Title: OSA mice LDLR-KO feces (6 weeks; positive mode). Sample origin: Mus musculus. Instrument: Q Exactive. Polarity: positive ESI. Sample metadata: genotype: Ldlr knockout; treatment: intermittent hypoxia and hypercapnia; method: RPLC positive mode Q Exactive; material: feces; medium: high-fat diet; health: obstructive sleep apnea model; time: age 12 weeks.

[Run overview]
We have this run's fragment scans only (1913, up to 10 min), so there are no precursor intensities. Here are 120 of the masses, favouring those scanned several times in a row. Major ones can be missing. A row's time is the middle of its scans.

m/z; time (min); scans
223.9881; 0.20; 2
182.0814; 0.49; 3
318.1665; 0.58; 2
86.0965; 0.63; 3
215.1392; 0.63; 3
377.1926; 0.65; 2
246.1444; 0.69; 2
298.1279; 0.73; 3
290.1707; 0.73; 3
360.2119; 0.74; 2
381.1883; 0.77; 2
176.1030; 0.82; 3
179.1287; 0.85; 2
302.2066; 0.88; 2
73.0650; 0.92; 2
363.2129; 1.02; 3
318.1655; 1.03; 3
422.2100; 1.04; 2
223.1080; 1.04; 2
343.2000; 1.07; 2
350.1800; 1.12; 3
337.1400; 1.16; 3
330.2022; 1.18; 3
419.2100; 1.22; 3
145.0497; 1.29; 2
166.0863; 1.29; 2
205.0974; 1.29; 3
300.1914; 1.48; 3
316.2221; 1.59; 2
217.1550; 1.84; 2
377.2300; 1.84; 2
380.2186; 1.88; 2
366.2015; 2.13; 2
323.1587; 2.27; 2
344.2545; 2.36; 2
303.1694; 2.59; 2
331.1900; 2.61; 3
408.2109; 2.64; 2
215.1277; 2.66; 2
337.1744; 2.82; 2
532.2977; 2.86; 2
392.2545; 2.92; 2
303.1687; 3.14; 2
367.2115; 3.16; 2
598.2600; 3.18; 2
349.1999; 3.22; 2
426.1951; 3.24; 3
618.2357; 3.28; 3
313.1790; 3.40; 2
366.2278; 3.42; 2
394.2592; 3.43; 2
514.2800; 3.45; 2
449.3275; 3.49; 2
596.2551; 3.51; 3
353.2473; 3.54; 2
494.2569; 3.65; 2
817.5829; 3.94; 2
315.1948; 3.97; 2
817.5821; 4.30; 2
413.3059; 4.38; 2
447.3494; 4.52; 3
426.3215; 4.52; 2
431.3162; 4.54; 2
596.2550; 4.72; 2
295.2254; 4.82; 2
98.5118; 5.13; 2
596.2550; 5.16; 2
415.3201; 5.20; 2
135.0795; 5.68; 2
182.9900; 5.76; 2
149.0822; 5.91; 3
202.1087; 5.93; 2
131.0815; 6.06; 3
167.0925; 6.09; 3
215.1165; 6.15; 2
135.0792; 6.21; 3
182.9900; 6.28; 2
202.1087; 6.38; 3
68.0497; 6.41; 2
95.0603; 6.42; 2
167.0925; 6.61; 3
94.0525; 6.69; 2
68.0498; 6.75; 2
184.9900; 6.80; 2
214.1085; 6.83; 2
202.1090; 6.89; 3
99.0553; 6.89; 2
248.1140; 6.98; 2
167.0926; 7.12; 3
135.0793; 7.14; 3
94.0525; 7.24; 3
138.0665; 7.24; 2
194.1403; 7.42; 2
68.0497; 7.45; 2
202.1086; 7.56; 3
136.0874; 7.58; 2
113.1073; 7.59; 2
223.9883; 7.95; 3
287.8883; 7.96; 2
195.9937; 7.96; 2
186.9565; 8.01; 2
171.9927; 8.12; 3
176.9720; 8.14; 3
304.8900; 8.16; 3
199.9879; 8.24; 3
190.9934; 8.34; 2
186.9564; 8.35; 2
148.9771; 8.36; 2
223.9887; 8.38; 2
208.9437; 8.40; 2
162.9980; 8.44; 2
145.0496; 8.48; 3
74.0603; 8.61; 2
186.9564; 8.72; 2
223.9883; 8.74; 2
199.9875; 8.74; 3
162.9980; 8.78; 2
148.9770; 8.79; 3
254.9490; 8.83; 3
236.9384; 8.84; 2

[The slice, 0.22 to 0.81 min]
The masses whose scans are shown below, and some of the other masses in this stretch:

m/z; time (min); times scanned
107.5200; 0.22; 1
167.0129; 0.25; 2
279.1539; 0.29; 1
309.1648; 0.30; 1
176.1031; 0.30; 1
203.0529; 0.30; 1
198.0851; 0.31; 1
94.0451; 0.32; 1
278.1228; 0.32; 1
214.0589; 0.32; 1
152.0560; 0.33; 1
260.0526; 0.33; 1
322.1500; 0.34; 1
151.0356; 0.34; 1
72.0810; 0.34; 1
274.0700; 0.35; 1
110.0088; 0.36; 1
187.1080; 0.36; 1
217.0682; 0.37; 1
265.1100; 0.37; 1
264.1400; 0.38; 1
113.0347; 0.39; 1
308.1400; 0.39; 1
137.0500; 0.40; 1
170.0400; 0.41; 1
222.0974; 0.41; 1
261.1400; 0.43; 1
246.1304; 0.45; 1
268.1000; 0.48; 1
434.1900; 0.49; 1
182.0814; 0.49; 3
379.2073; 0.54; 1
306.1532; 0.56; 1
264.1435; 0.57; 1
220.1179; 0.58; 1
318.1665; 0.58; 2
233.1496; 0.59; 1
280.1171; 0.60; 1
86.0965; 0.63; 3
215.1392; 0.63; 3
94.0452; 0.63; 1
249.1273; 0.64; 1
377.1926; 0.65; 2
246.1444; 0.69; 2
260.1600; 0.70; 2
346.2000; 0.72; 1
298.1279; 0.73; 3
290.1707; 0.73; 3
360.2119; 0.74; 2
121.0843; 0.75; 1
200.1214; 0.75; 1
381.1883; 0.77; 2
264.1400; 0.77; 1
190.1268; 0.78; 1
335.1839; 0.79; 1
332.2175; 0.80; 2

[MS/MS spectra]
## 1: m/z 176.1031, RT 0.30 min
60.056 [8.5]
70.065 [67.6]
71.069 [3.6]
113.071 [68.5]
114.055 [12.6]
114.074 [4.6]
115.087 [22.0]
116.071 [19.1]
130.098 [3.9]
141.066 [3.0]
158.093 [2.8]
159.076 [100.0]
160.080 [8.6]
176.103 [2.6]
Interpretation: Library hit: Citrulline; C6H13N3O3; [M+H]+; NC(=O)NCCCC(N)C(=O)O.
Annotated peaks:
  70.065: C4H8N+
  113.071: C5H9N2O+ (loss of CH5NO2)
  114.055: C5H8NO2+ (loss of CH6N2O)
  115.087: C5H11N2O+ (loss of CH3NO2)
  116.071: C5H10NO2+ (*CCCC(N)C(=O)O)
  130.098: C5H12N3O+ (loss of CH2O2)
  141.066: C6H9N2O2+ (loss of H2O + NH3)
  159.076: C6H11N2O3+ (loss of NH3)
  176.103: precursor

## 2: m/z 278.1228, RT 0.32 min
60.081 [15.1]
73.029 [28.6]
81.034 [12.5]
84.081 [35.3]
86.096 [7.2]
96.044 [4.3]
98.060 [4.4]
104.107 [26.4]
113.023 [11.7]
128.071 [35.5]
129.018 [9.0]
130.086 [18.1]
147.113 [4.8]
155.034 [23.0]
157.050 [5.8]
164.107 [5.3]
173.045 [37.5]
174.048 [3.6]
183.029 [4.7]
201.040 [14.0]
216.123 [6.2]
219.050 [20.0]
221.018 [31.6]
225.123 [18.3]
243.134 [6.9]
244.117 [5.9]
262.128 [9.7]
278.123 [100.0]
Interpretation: Ion formula probably C11H20NO7+.
Annotated peaks:
  60.081: C3H10N+
  73.029: C3H5O2+
  81.034: C5H5O+
  84.081: C5H10N+
  86.096: C5H12N+
  96.044: C5H6NO+
  98.060: C5H8NO+
  104.107: C5H14NO+
  113.023: C5H5O3+
  128.071: C6H10NO2+
  129.018: C5H5O4+
  130.086: C6H12NO2+
  157.050: C7H9O4+
  164.107: C10H14NO+
  173.045: C7H9O5+
  183.029: C8H7O5+
  201.040: C8H9O6+
  216.123: C10H18NO4+ (loss of CH2O3)
  219.050: C8H11O7+ (loss of C3H9N)
  278.123: precursor

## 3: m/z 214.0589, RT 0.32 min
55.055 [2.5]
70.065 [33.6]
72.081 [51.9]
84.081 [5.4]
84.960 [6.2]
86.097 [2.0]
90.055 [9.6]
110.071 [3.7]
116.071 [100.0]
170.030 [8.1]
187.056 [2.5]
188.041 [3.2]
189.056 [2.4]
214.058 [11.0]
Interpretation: Comes out with scan 1, and together they fit one molecule, C6H13N3O3, as [M+H]+ there and [M+K]+ here. Likely Citrulline, NC(=O)NCCCC(N)C(=O)O (C6H13N3O3, [M+K]+). Likely class: Carboxylic acids and derivatives.
Possible structures for C6H13N3O3 [M+K]+ (probability):
  85% Citrulline, NC(=O)NCCCC(N)C(=O)O
  15% none of these
Annotated peaks:
  70.065: C4H8N+
  72.081: C4H10N+
  84.081: C5H10N+
  90.055: C3H8NO2+
  116.071: C5H10NO2+ (*CCCC(N)C(=O)O)
  214.058: precursor

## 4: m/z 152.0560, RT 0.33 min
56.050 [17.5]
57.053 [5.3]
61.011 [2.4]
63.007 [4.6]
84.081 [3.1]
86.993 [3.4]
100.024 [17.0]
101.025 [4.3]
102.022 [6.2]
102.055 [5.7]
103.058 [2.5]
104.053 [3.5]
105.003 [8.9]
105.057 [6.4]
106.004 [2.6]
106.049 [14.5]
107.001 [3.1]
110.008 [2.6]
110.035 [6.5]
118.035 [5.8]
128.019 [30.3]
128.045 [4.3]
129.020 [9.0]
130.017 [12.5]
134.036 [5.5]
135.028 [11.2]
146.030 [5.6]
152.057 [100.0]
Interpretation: Ion formula C5H6N5O+; adduct and structure open.

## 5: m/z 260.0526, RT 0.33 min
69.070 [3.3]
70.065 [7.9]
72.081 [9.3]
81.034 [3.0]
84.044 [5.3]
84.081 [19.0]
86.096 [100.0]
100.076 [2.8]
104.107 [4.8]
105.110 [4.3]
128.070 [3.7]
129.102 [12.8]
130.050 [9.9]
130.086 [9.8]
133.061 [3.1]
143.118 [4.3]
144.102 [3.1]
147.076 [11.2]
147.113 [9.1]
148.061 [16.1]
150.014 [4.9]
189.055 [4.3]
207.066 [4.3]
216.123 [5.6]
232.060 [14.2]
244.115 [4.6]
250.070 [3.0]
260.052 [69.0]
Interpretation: C8H15KNO6+; most likely C8H15NO6 as [M+K]+. No structure assigned. This ion alone may not settle the call.
Annotated peaks:
  70.065: C4H8N+
  72.081: C4H10N+
  84.044: C4H6NO+
  84.081: C5H10N+
  86.096: C5H12N+
  104.107: C5H14NO+
  130.050: C5H8NO3+
  130.086: C6H12NO2+
  148.061: C5H10NO4+
  260.052: precursor

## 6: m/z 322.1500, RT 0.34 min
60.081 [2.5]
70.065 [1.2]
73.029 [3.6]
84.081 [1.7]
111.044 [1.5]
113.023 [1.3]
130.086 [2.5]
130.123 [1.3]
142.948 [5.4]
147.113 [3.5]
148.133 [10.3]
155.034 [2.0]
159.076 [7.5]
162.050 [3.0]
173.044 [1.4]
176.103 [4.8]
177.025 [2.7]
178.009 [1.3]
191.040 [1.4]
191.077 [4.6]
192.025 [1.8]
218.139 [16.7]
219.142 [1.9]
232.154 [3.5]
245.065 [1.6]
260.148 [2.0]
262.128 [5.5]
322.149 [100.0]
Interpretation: Ion formula probably C13H24NO8+.
Annotated peaks:
  60.081: C3H10N+
  70.065: C4H8N+
  73.029: C3H5O2+
  84.081: C5H10N+
  111.044: C6H7O2+
  113.023: C5H5O3+
  130.086: C6H12NO2+
  130.123: C7H16NO+
  148.133: C7H18NO2+
  155.034: C7H7O4+
  173.044: C7H9O5+
  218.139: C10H20NO4+
  232.154: C11H22NO4+ (loss of C2H2O4)
  245.065: C10H13O7+
  260.148: C12H22NO5+ (loss of CH2O3)
  262.128: C11H20NO6+ (loss of C2H4O2)
  322.149: precursor

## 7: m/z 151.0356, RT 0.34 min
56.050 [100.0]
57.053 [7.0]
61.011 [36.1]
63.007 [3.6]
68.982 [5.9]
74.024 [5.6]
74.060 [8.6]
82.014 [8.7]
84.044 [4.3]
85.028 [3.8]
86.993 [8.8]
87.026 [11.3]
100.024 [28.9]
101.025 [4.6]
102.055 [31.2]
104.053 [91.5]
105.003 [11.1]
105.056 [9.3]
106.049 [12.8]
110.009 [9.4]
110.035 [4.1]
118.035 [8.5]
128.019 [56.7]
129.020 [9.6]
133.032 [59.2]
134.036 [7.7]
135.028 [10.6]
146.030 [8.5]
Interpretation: Small ions: 74.024 C2H4NO2+.

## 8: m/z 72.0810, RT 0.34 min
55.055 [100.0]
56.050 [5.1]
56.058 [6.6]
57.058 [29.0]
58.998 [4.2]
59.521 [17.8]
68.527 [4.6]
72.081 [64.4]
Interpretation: Ion formula probably C4H10N+. Possibly formed in the source.
Annotated peaks:
  55.055: C4H7+ (loss of NH3)
  56.050: C3H6N+ (loss of CH4)
  72.081: precursor

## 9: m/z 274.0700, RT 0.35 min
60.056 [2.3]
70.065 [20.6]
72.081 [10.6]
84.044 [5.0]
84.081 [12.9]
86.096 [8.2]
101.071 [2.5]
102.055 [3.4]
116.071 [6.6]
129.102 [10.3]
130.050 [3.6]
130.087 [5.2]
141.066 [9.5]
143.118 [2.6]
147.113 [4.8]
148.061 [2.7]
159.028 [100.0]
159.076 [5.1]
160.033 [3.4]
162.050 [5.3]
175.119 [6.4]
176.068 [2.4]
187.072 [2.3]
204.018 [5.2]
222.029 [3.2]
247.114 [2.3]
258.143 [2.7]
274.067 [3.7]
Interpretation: Small ions: 159.076 C6H11N2O3+, 116.071 C5H10NO2+, 86.096 C5H12N+, 84.081 C5H10N+, 72.081 C4H10N+, 70.065 C4H8N+. Possible markers: 70.065 (proline immonium).

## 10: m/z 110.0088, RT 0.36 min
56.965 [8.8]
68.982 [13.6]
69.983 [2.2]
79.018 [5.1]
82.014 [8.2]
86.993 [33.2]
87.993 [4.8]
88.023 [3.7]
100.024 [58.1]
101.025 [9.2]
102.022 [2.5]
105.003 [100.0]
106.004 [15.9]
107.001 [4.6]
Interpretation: Likely magnesium adduct ion: MgC3H4NO2+.

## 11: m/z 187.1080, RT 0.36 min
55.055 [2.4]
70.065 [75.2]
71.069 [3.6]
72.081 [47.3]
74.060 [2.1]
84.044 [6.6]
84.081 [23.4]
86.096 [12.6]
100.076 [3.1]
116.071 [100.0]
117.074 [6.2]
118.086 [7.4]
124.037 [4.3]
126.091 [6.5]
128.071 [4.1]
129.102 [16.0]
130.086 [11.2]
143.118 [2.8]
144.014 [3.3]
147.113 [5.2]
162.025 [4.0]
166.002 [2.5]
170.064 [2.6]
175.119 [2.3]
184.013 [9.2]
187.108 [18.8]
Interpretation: [M+H]+ of C8H14N2O3; probably Alanyl-proline, CC(N)C(=O)N1CCCC1C(=O)O or a near isomer. Likely class: Carboxylic acids and derivatives.
Annotated peaks:
  70.065: C4H8N+
  72.081: C4H10N+
  84.044: C4H6NO+
  84.081: C5H10N+
  86.096: C5H12N+
  116.071: C5H10NO2+ (loss of C3H5NO)
  118.086: C5H12NO2+ (loss of C3H3NO)
  126.091: C7H12NO+ (loss of CH3NO2)
  128.071: C6H10NO2+ (loss of C2H5NO)
  129.102: C6H13N2O+ (loss of C2H2O2)
  130.086: C6H12NO2+ (loss of C2H3NO)
  187.108: precursor

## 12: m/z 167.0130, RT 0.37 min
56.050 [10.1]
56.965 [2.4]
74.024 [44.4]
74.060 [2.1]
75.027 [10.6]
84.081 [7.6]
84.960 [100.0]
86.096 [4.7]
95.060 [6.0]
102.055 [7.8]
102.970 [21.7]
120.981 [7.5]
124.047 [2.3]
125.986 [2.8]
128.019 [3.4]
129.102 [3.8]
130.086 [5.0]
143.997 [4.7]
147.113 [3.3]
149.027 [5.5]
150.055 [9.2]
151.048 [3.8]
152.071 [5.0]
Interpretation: Likely inorganic or metal-containing ion. A better scan would help confirm this.

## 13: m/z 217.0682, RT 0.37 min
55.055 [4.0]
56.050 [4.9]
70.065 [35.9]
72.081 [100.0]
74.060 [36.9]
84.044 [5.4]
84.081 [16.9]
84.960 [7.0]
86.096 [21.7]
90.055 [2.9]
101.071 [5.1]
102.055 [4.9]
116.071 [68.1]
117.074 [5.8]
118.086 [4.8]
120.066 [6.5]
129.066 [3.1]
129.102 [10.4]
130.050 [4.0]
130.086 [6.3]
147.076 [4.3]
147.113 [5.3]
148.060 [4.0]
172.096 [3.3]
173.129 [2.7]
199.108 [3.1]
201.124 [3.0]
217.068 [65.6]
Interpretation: Small ions: 101.071 C4H9N2O+, 84.044 C4H6NO+, 74.060 C3H8NO+, 70.065 C4H8N+. Possible markers: 70.065 (proline immonium).

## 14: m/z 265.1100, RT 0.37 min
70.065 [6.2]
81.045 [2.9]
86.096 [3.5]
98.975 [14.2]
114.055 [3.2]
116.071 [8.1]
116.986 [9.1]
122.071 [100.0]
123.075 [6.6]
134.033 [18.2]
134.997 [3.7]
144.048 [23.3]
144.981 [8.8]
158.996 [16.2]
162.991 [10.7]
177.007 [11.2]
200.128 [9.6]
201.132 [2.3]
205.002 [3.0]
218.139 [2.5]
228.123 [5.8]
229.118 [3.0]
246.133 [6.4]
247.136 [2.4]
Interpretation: Ion formula C12H17N4OS+; adduct and structure open. Likely class: Diazines. A better scan would help confirm this.
Annotated peaks:
  70.065: C4H8N+
  122.071: C6H8N3+
  144.048: C6H10NOS+

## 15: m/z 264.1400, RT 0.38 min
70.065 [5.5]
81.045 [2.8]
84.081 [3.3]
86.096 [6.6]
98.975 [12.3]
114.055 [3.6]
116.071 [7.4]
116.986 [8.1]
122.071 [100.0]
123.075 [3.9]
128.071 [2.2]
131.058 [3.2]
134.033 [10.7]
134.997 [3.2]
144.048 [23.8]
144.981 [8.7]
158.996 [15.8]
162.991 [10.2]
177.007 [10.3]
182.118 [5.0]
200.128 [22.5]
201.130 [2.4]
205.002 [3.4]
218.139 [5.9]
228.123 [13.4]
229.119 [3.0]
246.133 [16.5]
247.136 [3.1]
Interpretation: Small ions: 86.096 C5H12N+, 70.065 C4H8N+.

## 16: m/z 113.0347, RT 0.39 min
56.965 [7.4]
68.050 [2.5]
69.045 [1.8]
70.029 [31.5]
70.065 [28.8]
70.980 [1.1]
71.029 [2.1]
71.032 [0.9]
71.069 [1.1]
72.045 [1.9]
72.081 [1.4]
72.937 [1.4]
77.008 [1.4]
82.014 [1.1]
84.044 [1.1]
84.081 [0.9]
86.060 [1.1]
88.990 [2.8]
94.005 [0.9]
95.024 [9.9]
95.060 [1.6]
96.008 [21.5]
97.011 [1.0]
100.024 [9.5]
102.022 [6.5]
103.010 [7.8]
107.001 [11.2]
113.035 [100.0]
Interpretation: Tentatively Uracil, O=c1cc[nH]c(=O)[nH]1 (C4H4N2O2, [M+H]+).

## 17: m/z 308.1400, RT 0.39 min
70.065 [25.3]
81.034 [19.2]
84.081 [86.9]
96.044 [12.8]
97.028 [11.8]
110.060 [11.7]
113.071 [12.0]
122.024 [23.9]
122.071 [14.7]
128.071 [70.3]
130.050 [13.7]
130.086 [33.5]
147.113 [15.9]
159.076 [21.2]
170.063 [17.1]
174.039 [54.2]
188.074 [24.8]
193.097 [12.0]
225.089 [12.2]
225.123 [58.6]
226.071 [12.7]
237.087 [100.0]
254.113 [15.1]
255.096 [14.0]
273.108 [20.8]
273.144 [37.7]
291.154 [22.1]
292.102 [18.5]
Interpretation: Small ions: 159.076 C6H11N2O3+, 147.113 C6H15N2O2+, 113.071 C5H9N2O+, 84.081 C5H10N+, 70.065 C4H8N+. Possible markers: 84.081 (lysine or pipecolate immonium), 70.065 (proline immonium).

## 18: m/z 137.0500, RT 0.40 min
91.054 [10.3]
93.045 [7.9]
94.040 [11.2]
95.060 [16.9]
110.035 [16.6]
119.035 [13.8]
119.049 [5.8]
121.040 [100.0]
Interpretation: No confident match or formula.

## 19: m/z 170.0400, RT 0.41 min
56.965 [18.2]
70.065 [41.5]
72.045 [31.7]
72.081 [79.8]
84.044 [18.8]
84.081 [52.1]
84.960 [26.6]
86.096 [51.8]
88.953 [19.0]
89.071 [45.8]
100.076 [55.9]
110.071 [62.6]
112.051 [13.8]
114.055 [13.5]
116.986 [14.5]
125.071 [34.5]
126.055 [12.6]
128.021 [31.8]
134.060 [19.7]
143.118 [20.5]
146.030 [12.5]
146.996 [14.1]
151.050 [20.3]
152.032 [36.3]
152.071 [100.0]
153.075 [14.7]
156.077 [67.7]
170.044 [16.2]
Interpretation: Small ions: 84.044 C4H6NO+, 70.065 C4H8N+. Possible markers: 84.044 (glutamate or glutamine fragment), 70.065 (proline immonium).

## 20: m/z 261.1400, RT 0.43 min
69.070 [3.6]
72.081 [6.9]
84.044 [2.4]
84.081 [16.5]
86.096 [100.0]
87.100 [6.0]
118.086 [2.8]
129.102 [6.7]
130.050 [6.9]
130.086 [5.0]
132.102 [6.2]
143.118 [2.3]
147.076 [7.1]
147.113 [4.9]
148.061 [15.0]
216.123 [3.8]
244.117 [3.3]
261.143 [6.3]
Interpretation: Small ions: 84.081 C5H10N+, 72.081 C4H10N+. Possible markers: 84.081 (lysine or pipecolate immonium). Candidate ion formulas, none certain: C18H17N2+, score 0.13.

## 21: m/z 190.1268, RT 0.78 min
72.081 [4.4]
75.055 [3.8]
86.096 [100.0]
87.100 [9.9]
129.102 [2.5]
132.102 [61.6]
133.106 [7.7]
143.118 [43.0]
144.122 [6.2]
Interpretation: C8H17N2O3+; most likely C8H16N2O3 as [M+H]+. No structure assigned. The selected precursor is its M+1 isotope peak.

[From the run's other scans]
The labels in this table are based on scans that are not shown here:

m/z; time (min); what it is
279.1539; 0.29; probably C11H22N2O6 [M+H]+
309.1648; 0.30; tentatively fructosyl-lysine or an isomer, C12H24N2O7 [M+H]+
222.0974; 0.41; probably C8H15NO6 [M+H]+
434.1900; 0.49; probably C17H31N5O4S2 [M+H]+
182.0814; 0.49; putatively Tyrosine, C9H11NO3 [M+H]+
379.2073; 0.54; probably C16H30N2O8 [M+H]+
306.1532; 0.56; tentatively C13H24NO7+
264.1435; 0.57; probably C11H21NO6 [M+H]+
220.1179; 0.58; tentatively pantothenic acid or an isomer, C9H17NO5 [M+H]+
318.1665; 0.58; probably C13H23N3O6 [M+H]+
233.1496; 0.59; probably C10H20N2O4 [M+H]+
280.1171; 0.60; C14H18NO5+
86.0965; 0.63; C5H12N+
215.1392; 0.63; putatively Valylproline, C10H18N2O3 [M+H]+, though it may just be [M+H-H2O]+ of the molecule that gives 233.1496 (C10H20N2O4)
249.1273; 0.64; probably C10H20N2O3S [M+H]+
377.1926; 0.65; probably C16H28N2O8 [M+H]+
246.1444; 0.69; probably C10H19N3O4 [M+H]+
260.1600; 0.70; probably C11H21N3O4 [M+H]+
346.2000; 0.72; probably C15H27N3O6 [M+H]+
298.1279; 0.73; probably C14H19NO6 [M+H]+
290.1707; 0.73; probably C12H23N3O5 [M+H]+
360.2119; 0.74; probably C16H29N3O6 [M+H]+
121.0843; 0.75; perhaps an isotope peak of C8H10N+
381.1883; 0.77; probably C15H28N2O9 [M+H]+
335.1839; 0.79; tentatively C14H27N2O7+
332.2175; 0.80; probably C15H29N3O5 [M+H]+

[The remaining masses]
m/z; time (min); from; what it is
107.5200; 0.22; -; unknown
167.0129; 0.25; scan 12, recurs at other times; probably an inorganic or metal-containing ion (perhaps background, or a peak's tail)
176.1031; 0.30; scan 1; putatively Citrulline, C6H13N3O3 [M+H]+
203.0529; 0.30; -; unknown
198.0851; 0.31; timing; probably [M+Na]+ of the molecule that gives 176.1031 (putatively Citrulline)
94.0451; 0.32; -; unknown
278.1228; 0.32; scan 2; tentatively C11H20NO7+
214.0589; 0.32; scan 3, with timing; probably [M+K]+ of the molecule that gives 176.1031 (putatively Citrulline)
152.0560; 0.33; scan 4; probably C5H6N5O+
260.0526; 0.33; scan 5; probably C8H15NO6 [M+K]+
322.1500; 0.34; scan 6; tentatively C13H24NO8+
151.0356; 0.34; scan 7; unknown
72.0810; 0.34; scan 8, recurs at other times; tentatively C4H10N+ (perhaps background, or a peak's tail)
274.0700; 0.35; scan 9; unknown
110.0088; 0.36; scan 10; probably a magnesium adduct ion
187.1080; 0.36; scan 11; likely Alanyl-proline or an isomer, C8H14N2O3 [M+H]+
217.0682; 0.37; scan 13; unknown
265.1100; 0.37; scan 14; probably C12H17N4OS+
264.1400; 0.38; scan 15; unknown
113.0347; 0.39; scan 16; tentatively Uracil, C4H4N2O2 [M+H]+
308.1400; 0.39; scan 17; unknown
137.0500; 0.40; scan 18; unknown
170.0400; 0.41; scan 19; unknown
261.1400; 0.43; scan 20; unknown
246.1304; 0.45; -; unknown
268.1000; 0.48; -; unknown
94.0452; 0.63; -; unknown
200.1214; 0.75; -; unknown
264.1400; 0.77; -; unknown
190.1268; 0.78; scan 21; perhaps an isotope peak of C8H17N2O3+

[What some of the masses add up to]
- At 0.30 min, 3 masses probably come from one molecule, putatively Citrulline (C6H13N3O3): 176.1031 [M+H]+, 198.0851 [M+Na]+ and 214.0589 [M+K]+.